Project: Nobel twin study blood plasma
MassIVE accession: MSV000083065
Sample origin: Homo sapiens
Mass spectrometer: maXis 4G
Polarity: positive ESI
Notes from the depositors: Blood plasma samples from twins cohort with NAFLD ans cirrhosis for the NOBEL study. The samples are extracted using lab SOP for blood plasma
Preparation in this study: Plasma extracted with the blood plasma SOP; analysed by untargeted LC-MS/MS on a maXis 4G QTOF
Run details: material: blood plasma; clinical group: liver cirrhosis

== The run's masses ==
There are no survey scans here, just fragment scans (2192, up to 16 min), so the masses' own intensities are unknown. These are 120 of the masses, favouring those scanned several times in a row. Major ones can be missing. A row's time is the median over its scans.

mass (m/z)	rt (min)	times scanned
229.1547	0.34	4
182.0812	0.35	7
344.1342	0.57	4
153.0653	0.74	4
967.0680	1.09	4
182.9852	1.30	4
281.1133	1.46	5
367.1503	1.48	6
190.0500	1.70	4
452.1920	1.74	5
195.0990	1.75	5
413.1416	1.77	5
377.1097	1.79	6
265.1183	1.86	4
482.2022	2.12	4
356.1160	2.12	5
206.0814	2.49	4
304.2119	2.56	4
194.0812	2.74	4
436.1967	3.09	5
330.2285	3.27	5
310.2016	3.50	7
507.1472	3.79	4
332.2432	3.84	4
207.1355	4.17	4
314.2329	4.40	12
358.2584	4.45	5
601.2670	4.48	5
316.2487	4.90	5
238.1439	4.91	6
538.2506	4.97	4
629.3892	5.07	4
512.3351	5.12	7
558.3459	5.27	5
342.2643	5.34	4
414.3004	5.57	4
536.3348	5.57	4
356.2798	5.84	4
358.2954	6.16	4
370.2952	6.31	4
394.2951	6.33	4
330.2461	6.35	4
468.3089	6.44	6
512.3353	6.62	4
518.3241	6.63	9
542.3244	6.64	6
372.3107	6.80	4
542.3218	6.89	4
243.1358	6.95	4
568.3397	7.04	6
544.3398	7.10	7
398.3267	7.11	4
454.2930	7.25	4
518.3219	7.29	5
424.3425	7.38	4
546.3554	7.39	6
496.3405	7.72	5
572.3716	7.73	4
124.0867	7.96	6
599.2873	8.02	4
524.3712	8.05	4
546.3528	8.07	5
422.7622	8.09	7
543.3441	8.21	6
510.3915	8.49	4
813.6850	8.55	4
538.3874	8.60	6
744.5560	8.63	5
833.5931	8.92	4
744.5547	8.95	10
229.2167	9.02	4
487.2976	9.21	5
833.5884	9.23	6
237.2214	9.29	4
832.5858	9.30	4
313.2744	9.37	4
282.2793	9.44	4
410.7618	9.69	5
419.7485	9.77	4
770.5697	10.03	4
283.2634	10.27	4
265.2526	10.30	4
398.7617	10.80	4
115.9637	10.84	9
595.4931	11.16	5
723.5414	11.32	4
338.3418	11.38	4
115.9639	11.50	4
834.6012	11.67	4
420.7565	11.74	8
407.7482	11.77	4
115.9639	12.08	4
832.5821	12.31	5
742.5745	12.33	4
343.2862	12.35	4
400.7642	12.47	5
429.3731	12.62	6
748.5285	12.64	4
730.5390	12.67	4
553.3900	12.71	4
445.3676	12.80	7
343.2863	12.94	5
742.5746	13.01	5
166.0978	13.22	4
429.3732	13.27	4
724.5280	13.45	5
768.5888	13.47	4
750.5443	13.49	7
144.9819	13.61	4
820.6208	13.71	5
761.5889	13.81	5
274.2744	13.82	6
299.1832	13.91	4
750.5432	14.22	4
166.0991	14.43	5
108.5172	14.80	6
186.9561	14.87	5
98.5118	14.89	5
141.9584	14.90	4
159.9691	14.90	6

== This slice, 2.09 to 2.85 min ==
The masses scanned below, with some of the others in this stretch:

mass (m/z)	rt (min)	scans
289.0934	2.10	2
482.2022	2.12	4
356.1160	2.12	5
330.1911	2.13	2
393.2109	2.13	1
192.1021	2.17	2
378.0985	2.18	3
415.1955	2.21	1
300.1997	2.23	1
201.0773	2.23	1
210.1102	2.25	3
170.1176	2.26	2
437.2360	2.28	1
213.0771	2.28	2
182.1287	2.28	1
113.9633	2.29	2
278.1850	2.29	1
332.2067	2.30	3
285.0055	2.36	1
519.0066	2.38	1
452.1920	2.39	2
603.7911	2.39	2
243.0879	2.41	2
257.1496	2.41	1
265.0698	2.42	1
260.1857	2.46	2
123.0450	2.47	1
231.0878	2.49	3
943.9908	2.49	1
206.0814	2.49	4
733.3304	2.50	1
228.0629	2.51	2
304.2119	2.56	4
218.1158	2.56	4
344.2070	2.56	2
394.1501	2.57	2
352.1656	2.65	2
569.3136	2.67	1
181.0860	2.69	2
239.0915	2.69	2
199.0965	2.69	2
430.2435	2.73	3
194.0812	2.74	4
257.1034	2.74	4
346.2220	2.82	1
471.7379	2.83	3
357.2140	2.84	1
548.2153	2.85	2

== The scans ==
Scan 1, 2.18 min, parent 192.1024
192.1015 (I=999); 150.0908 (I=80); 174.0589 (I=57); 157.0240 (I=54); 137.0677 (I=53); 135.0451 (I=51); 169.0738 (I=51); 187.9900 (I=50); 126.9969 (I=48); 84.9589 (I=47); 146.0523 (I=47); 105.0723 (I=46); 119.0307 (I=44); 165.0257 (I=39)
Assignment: Best ion formula, uncertain: C11H14NO2+. A better scan would help confirm this.

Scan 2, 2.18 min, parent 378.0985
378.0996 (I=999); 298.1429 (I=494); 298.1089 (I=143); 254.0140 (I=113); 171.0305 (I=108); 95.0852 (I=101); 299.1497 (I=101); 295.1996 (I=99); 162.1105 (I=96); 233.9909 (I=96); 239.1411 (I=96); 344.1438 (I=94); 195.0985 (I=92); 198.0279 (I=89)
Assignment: Ion formula C16H21NNaO6S+; adduct and structure open. This ion alone may not settle the call.

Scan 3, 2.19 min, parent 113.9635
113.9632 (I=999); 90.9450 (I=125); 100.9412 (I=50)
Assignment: Likely iron adduct ion: FeC2H4NO+. A better scan would help confirm this.

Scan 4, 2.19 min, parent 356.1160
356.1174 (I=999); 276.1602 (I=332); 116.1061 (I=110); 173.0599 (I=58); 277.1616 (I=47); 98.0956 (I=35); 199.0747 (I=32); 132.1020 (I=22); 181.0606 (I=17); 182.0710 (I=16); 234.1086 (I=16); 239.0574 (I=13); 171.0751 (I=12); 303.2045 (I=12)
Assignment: Likely 4-Hydroxypropanolol-sulfate, CC(C)NCC(O)COc1ccc(OS(=O)(=O)O)c2ccccc12 (C16H21NO6S, [M+H]+).
Chance of each structure for C16H21NO6S [M+H]+:
  4-Hydroxypropanolol-sulfate, CC(C)NCC(O)COc1ccc(OS(=O)(=O)O)c2ccccc12, p=0.85
  other, p=0.15
Peaks:
  98.0956 C6H12N+
  116.1061 C6H14NO+
  132.1020 C6H14NO2+
  173.0599 C11H9O2+
  199.0747 C13H11O2+
  276.1602 C16H22NO3+ (SO3 lost)
  356.1174 C16H22NO6S+ precursor

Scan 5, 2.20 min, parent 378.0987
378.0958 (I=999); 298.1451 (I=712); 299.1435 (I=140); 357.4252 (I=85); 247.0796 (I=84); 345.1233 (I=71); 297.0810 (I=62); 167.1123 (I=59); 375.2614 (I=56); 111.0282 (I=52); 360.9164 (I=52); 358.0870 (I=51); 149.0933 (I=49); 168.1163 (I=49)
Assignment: Appears at about the same time as scan 4, and together they fit one molecule, C16H21NO6S, as [M+H]+ there and [M+Na]+ here. So this ion is probably C16H21NNaO6S+.

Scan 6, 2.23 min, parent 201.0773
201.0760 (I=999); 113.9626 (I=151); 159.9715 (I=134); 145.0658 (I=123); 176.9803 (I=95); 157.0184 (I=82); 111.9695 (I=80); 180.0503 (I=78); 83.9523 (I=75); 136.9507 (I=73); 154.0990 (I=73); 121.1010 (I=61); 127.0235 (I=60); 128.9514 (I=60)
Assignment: Fragments with one fitting formula: 121.1010 C9H13+.

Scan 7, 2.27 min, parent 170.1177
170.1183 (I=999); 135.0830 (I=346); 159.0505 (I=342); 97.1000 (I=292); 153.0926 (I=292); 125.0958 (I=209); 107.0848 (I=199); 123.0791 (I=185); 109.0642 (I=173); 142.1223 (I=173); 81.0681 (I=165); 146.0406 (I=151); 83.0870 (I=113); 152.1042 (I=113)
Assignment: Ion formula C9H16NO2+; adduct and structure open.

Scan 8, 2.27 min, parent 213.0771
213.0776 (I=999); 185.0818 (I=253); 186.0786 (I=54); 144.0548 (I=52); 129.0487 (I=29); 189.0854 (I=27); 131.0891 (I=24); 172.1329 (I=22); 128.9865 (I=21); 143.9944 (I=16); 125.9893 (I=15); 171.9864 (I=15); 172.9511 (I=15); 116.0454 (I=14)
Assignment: Best ion formula, uncertain: C11H9N4O+.
Peaks:
  144.0548 C8H6N3+ (C3H3NO lost)
  185.0818 C10H9N4+ (CO lost)
  213.0776 C11H9N4O+ precursor

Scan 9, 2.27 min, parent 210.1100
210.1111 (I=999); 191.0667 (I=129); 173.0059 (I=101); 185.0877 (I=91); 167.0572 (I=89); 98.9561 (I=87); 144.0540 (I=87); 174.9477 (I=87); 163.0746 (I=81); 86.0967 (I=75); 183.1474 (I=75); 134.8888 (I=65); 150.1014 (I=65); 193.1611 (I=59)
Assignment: Best ion formula, uncertain: C9H17NNaO3+. A better scan would help confirm this.

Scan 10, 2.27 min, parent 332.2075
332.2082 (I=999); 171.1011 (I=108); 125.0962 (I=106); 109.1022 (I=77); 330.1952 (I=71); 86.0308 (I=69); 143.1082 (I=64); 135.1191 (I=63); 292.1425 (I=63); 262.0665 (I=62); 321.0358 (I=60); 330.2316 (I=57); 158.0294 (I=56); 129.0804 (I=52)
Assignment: Ion formula C16H30NO6+; adduct and structure open. A better scan would help confirm this.

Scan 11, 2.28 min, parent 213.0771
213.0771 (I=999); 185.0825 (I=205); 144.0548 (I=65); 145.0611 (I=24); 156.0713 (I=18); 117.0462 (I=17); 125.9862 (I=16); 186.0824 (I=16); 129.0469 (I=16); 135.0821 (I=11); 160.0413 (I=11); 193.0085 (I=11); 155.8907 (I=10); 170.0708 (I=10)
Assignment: C11H9N4O+; most likely C11H8N4O as [M+H]+. No structure assigned.
Chance of each structure for C11H8N4O [M+H]+:
  3-methyl-[1,2,4]triazino[3,4-a]phthalazin-4-one, Cc1nnc2c3ccccc3cnn2c1=O, p=0.20
  3-methyl-[1,2,4]triazino[4,3-c]quinazolin-4-one, Cc1nnc2c3ccccc3ncn2c1=O, p=0.04
  other, p=0.76
Peaks:
  144.0548 C8H6N3+ (C3H3NO lost)
  170.0708 C10H8N3+ (HNCO lost)
  185.0825 C10H9N4+ (CO lost)
  213.0771 C11H9N4O+ precursor

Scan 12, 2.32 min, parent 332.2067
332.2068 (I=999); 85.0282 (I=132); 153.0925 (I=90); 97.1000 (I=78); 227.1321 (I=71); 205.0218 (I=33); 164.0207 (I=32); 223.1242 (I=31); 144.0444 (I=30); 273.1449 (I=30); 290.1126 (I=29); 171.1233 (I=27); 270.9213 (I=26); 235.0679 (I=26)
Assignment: Ion formula C16H30NO6+; adduct and structure open. A better scan would help confirm this.

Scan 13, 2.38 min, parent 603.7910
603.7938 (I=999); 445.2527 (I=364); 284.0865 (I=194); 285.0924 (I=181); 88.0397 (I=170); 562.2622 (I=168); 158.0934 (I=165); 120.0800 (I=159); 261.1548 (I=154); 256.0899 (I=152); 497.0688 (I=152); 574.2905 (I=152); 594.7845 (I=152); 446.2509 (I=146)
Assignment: Fragments with one fitting formula: 88.0397 C3H6NO2+.

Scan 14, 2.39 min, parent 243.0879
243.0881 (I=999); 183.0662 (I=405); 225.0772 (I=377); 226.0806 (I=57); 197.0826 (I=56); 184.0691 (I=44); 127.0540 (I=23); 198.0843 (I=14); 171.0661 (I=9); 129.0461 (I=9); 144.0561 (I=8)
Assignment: Tentatively 3-([1,2,4]triazolo[3,4-a]phthalazin-3-yl)propanoic acid, O=C(O)CCc1nnc2c3ccccc3cnn12 (C12H10N4O2, [M+H]+). Class: Diazanaphthalenes.
Chance of each structure for C12H10N4O2 [M+H]+:
  3-([1,2,4]triazolo[3,4-a]phthalazin-3-yl)propanoic acid, O=C(O)CCc1nnc2c3ccccc3cnn12, p=0.57
  O=C(O)CCN1N=Cc2cccc3cnnc1c23, p=0.11
  3-([1,2,4]triazolo[1,5-c]quinazolin-2-yl)propanoic acid, O=C(O)CCc1nc2c3ccccc3ncn2n1, p=0.06
  other, p=0.26
Peaks:
  127.0540 C10H7+
  183.0662 C10H7N4+ (C2H4O2 lost)
  197.0826 C11H9N4+ (CH2O2 lost)
  225.0772 C12H9N4O+ (H2O lost)
  243.0881 C12H11N4O2+ precursor

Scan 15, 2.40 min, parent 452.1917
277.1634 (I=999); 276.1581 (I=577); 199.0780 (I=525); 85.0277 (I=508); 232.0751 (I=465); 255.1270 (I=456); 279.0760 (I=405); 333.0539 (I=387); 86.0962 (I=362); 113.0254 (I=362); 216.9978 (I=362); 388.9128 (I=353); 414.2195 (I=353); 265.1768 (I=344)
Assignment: Precursor loses C6H8O6 to 276.1581. Fragments with one fitting formula: 86.0962 C5H12N+, 85.0277 C4H5O2+.

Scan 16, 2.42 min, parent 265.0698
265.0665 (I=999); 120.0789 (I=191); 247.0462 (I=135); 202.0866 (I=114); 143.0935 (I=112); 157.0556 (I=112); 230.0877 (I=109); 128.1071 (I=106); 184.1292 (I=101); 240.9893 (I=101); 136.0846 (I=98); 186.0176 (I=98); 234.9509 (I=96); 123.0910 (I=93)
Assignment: Comes out with scan 14, and together they fit one molecule, C12H10N4O2, as [M+H]+ there and [M+Na]+ here. Going by this scan only: Unknown.

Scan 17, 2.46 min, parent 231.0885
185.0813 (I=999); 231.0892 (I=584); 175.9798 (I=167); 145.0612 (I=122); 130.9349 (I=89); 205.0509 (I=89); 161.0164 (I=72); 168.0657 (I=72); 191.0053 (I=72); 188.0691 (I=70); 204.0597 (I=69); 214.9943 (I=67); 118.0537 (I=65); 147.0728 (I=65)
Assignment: Fragments with one fitting formula: 168.0657 C8H10NO3+.

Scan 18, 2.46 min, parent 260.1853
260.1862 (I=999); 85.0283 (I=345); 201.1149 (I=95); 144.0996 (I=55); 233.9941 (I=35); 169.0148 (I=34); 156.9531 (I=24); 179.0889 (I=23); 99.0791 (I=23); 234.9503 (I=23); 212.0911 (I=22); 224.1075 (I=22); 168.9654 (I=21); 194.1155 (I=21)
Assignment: Ion formula C13H26NO4+; adduct and structure open.
Peaks:
  85.0283 C4H5O2+
  260.1862 C13H26NO4+ precursor

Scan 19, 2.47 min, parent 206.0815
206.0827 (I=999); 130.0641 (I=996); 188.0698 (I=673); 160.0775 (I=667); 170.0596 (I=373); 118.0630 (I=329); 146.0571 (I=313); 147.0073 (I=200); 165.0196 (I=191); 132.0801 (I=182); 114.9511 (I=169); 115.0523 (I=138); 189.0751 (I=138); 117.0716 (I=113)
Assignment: Precursor loses H2O to 188.0698, 2 H2O to 170.0596, C3H9N to 147.0073, C2H2O3 to 132.0801. Fragments with one fitting formula: 132.0801 C9H10N+.

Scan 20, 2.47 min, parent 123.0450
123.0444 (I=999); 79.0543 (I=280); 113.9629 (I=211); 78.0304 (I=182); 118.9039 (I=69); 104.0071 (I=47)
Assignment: Precursor loses CO2 to 79.0543. Fragments with one fitting formula: 79.0543 C6H7+.

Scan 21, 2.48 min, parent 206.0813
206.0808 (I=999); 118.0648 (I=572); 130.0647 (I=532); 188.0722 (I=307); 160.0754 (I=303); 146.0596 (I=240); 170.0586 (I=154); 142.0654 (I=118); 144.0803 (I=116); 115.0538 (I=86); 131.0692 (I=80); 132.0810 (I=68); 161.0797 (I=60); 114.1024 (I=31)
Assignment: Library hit: Indolelactic acid; C11H11NO3; [M+H]+; c1ccc2c(CC(O)C(=O)O)c[nH]c2c1. Compound class: Organoheterocyclic compounds / Indoles and derivatives.
Peaks:
  115.0538 C9H7+ (C2H5NO3 lost)
  118.0648 C8H8N+ (C3H4O3 lost)
  130.0647 C9H8N+ indolylmethyl (quinolinium)
  132.0810 C9H10N+ (C2H2O3 lost)
  142.0654 C10H8N+ (CH2O2 + H2O lost)
  144.0803 C10H10N+ (CH2O3 lost)
  146.0596 C9H8NO+ (C2H4O2 lost)
  160.0754 C10H10NO+ (CH2O2 lost)
  206.0808 C11H12NO3+ precursor

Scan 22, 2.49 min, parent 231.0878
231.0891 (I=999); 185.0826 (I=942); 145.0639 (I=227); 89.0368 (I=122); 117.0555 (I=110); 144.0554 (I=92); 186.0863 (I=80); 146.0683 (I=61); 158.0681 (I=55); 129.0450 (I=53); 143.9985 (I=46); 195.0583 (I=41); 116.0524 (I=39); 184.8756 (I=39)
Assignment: Precursor loses CH2O2 to 185.0826. Formula candidates: C11H11N4O2+, score 0.76. Top candidate: [M+H]+ of C11H10N4O2. If C11H11N4O2+: assigned product ions: 185.0826 C10H9N4+, 144.0554 C8H6N3+, 129.0450 C8H5N2+.

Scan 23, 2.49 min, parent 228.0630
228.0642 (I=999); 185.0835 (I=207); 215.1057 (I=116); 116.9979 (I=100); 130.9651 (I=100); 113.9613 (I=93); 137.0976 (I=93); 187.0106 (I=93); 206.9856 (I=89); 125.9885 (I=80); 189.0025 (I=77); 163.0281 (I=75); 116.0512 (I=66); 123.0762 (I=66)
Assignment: Elutes with scan 21, and together they fit one molecule, C11H11NO3, as [M+H]+ there and [M+Na]+ here. The ion is then C11H11NNaO3+.

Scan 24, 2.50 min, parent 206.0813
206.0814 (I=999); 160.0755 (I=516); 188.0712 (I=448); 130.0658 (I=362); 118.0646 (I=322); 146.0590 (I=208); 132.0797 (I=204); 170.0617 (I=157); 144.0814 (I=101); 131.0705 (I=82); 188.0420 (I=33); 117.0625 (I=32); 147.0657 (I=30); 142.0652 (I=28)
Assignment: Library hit: Indolelactic acid; C11H11NO3; [M+H]+; O=C(O)C(O)Cc1c[nH]c2ccccc12.
Peaks:
  118.0646 C8H8N+ (C3H4O3 lost)
  130.0658 C9H8N+ indolylmethyl (quinolinium)
  142.0652 C10H8N+ (CH2O2 + H2O lost)
  144.0814 C10H10N+ (CH2O3 lost)
  146.0590 C9H8NO+ (C2H4O2 lost)
  160.0755 C10H10NO+ (CH2O2 lost)
  188.0712 C11H10NO2+ (H2O lost)
  206.0814 C11H12NO3+ precursor

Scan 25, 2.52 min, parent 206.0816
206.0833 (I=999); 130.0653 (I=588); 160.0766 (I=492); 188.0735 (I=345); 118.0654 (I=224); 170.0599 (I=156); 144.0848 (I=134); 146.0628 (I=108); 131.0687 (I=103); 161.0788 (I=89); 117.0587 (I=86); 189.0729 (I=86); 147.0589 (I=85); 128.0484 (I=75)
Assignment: Precursor loses 2 H2O to 170.0599, CH2O2 to 160.0766. Fragments with one fitting formula: 130.0653 C9H8N+, 118.0654 C8H8N+.

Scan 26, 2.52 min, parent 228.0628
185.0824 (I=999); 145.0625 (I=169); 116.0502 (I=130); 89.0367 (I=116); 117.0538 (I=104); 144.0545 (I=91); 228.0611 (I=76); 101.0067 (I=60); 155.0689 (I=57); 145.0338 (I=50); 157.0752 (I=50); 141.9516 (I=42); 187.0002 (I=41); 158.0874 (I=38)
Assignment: Elutes with scan 21, and together they fit one molecule, C11H11NO3, as [M+H]+ there and [M+Na]+ here. So this ion is probably C11H11NNaO3+.

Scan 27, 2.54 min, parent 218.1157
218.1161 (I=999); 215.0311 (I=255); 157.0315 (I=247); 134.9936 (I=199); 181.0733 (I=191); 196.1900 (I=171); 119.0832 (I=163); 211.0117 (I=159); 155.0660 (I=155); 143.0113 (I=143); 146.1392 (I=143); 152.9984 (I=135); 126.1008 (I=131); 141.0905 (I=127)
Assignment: Best ion formula, uncertain: C11H17NNaO2+. This ion alone may not settle the call.

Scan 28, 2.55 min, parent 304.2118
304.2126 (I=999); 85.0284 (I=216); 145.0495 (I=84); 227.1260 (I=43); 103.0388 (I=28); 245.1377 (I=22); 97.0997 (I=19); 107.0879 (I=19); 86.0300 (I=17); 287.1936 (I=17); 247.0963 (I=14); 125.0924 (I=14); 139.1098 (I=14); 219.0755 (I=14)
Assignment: Ion formula C15H30NO5+; adduct and structure open. Class: Fatty Acyls.
Peaks:
  85.0284 C4H5O2+
  103.0388 C4H7O3+
  145.0495 C6H9O4+
  245.1377 C12H21O5+ (C3H9N lost)
  304.2126 C15H30NO5+ precursor

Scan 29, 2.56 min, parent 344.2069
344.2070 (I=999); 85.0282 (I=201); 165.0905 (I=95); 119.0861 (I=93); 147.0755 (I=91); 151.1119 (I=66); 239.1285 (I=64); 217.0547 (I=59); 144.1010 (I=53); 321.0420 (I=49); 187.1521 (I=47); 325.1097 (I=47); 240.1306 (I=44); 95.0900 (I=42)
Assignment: Level 3: CAR 10:2;O2 | C17H29NO6 | [M+H]+.
Peaks:
  85.0282 C4H5O2+
  119.0861 C9H11+
  144.1010 C7H14NO2+
  151.1119 C10H15O+
  165.0905 C10H13O2+
  239.1285 C13H19O4+
  344.2070 C17H30NO6+ precursor

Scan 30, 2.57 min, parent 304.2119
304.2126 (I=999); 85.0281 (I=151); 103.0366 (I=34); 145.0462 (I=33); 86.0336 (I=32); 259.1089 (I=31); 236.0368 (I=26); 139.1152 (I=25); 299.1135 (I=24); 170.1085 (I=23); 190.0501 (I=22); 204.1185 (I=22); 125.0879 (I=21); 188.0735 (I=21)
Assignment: acylcarnitine; CAR 8:0;O; C15H29NO5; [M+H]+.
Peaks:
  85.0281 C4H5O2+
  170.1085 C13H14+•
  304.2126 C15H30NO5+ precursor

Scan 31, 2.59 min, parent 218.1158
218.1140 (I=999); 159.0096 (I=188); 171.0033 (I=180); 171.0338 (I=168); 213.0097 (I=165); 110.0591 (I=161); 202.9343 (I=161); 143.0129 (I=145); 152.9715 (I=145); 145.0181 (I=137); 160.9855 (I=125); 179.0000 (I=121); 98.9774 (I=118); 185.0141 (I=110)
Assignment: Best ion formula, uncertain: C11H17NNaO2+. This ion alone may not settle the call.

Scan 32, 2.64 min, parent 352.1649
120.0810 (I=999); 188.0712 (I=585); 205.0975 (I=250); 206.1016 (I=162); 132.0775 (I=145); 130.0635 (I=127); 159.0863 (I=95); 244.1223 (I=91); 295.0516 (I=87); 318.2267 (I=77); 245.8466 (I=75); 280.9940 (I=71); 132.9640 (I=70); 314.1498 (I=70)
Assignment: Fragments with one fitting formula: 120.0810 C8H10N+. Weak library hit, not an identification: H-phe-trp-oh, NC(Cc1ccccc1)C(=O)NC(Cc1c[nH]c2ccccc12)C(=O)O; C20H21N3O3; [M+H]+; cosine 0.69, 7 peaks.

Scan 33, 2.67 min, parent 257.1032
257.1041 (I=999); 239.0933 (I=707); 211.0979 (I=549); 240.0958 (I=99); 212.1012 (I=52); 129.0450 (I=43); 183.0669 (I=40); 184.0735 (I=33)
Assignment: C13H13N4O2+; most likely C13H12N4O2 as [M+H]+. No structure assigned.
Peaks:
  129.0450 C8H5N2+
  183.0669 C10H7N4+ (C3H6O2 lost)
  211.0979 C12H11N4+ (CH2O2 lost)
  239.0933 C13H11N4O+ (H2O lost)
  257.1041 C13H13N4O2+ precursor

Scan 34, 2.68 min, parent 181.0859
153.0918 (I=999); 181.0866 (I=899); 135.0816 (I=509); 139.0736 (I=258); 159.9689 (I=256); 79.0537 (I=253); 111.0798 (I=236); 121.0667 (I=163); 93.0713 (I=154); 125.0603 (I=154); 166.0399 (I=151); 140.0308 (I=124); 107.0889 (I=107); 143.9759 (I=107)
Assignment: Ion formula C10H13O3+; adduct and structure open.

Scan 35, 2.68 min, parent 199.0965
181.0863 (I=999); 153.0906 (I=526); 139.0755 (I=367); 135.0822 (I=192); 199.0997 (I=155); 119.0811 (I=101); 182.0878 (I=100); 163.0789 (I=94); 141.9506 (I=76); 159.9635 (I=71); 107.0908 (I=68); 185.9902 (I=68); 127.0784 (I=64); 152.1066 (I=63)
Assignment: C10H15O4+; most likely C10H14O4 as [M+H]+. No structure assigned.
Peaks:
  139.0755 C8H11O2+ (C2H4O2 lost)
  153.0906 C9H13O2+ (CH2O2 lost)
  181.0863 C10H13O3+ (H2O lost)

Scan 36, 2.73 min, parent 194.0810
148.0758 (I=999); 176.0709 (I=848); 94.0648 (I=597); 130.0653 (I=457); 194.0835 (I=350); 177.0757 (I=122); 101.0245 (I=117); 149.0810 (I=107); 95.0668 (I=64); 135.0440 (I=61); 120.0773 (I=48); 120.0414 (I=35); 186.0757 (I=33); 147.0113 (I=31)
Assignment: C10H12NO3+; most likely C10H11NO3 as [M+H]+. No structure assigned.
Chance of each structure for C10H11NO3 [M+H]+:
  4-(2-aminophenyl)-4-oxobutanoic acid, Nc1ccccc1C(=O)CCC(=O)O, p=0.48
  other, p=0.52
Peaks:
  94.0648 C6H8N+
  130.0653 C9H8N+ (CH2O2 + H2O lost)
  135.0440 C8H7O2+ (C2H5NO lost)
  148.0758 C9H10NO+ (CH2O2 lost)
  176.0709 C10H10NO2+ (H2O lost)

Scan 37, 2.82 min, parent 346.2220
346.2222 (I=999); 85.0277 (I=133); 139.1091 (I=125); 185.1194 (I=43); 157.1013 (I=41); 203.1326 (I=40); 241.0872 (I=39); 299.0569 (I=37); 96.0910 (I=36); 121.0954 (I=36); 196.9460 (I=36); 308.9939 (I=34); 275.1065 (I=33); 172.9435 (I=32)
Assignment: Best ion formula, uncertain: C17H32NO6+. This spectrum alone may not be enough to confirm it.

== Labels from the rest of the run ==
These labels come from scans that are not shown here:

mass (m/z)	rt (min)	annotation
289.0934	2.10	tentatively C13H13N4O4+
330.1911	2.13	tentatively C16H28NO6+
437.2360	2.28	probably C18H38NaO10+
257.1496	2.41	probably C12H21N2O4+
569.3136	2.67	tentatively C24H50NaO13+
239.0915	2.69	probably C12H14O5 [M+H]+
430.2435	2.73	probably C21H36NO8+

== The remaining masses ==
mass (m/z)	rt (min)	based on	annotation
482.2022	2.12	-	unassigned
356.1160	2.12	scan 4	likely 4-Hydroxypropanolol-sulfate, C16H21NO6S [M+H]+
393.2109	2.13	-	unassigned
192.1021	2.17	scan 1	tentatively C11H14NO2+
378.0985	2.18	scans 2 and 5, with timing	probably [M+Na]+ of the molecule that gives 356.1160 (likely 4-Hydroxypropanolol-sulfate)
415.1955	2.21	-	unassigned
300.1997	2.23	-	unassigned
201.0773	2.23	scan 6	unassigned
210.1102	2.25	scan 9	tentatively C9H17NNaO3+
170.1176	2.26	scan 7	probably C9H16NO2+
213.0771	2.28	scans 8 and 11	probably C11H8N4O [M+H]+
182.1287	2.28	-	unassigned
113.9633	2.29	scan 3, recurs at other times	probably an iron adduct ion (perhaps background, or a peak's tail)
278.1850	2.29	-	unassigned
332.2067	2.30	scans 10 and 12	probably C16H30NO6+
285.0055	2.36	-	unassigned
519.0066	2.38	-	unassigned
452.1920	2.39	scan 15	unassigned
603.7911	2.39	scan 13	unassigned
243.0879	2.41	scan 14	tentatively 3-([1,2,4]triazolo[3,4-a]phthalazin-3-yl)propanoic acid, C12H10N4O2 [M+H]+
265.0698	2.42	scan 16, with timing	probably [M+Na]+ of the molecule that gives 243.0879 (C12H10N4O2)
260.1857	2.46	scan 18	C13H26NO4+
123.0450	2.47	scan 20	unassigned
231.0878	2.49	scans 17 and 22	unassigned
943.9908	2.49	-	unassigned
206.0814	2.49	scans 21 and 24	putatively Indolelactic acid, C11H11NO3 [M+H]+
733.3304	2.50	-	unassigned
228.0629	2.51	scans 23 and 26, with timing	probably [M+Na]+ of the molecule that gives 206.0814 (putatively Indolelactic acid)
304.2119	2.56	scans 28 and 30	CAR 8:0;O, C15H29NO5 [M+H]+
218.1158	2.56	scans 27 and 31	tentatively C11H17NNaO2+
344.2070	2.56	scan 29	CAR 10:2;O2, C17H29NO6 [M+H]+
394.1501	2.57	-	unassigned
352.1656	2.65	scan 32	unassigned
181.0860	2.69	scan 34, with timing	probably [M+H-H2O]+ of the molecule that gives 199.0965 (C10H14O4)
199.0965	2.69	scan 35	probably C10H14O4 [M+H]+
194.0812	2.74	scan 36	probably C10H11NO3 [M+H]+
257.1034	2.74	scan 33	probably C13H12N4O2 [M+H]+
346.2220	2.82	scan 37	tentatively C17H32NO6+
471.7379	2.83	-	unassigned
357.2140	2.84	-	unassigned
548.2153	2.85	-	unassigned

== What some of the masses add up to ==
- At 2.12 min, 2 masses probably come from one molecule, likely 4-Hydroxypropanolol-sulfate (C16H21NO6S): 356.1160 [M+H]+ and 378.0985 [M+Na]+.
- At 2.41 min, 2 masses probably come from one molecule, tentatively 3-([1,2,4]triazolo[3,4-a]phthalazin-3-yl)propanoic acid (C12H10N4O2): 243.0879 [M+H]+ and 265.0698 [M+Na]+.
- At 2.49 min, 2 masses probably come from one molecule, putatively Indolelactic acid (C11H11NO3): 206.0814 [M+H]+ and 228.0629 [M+Na]+.
- At 2.69 min, 2 masses probably come from one molecule, C10H14O4: 199.0965 [M+H]+ and 181.0860 [M+H-H2O]+.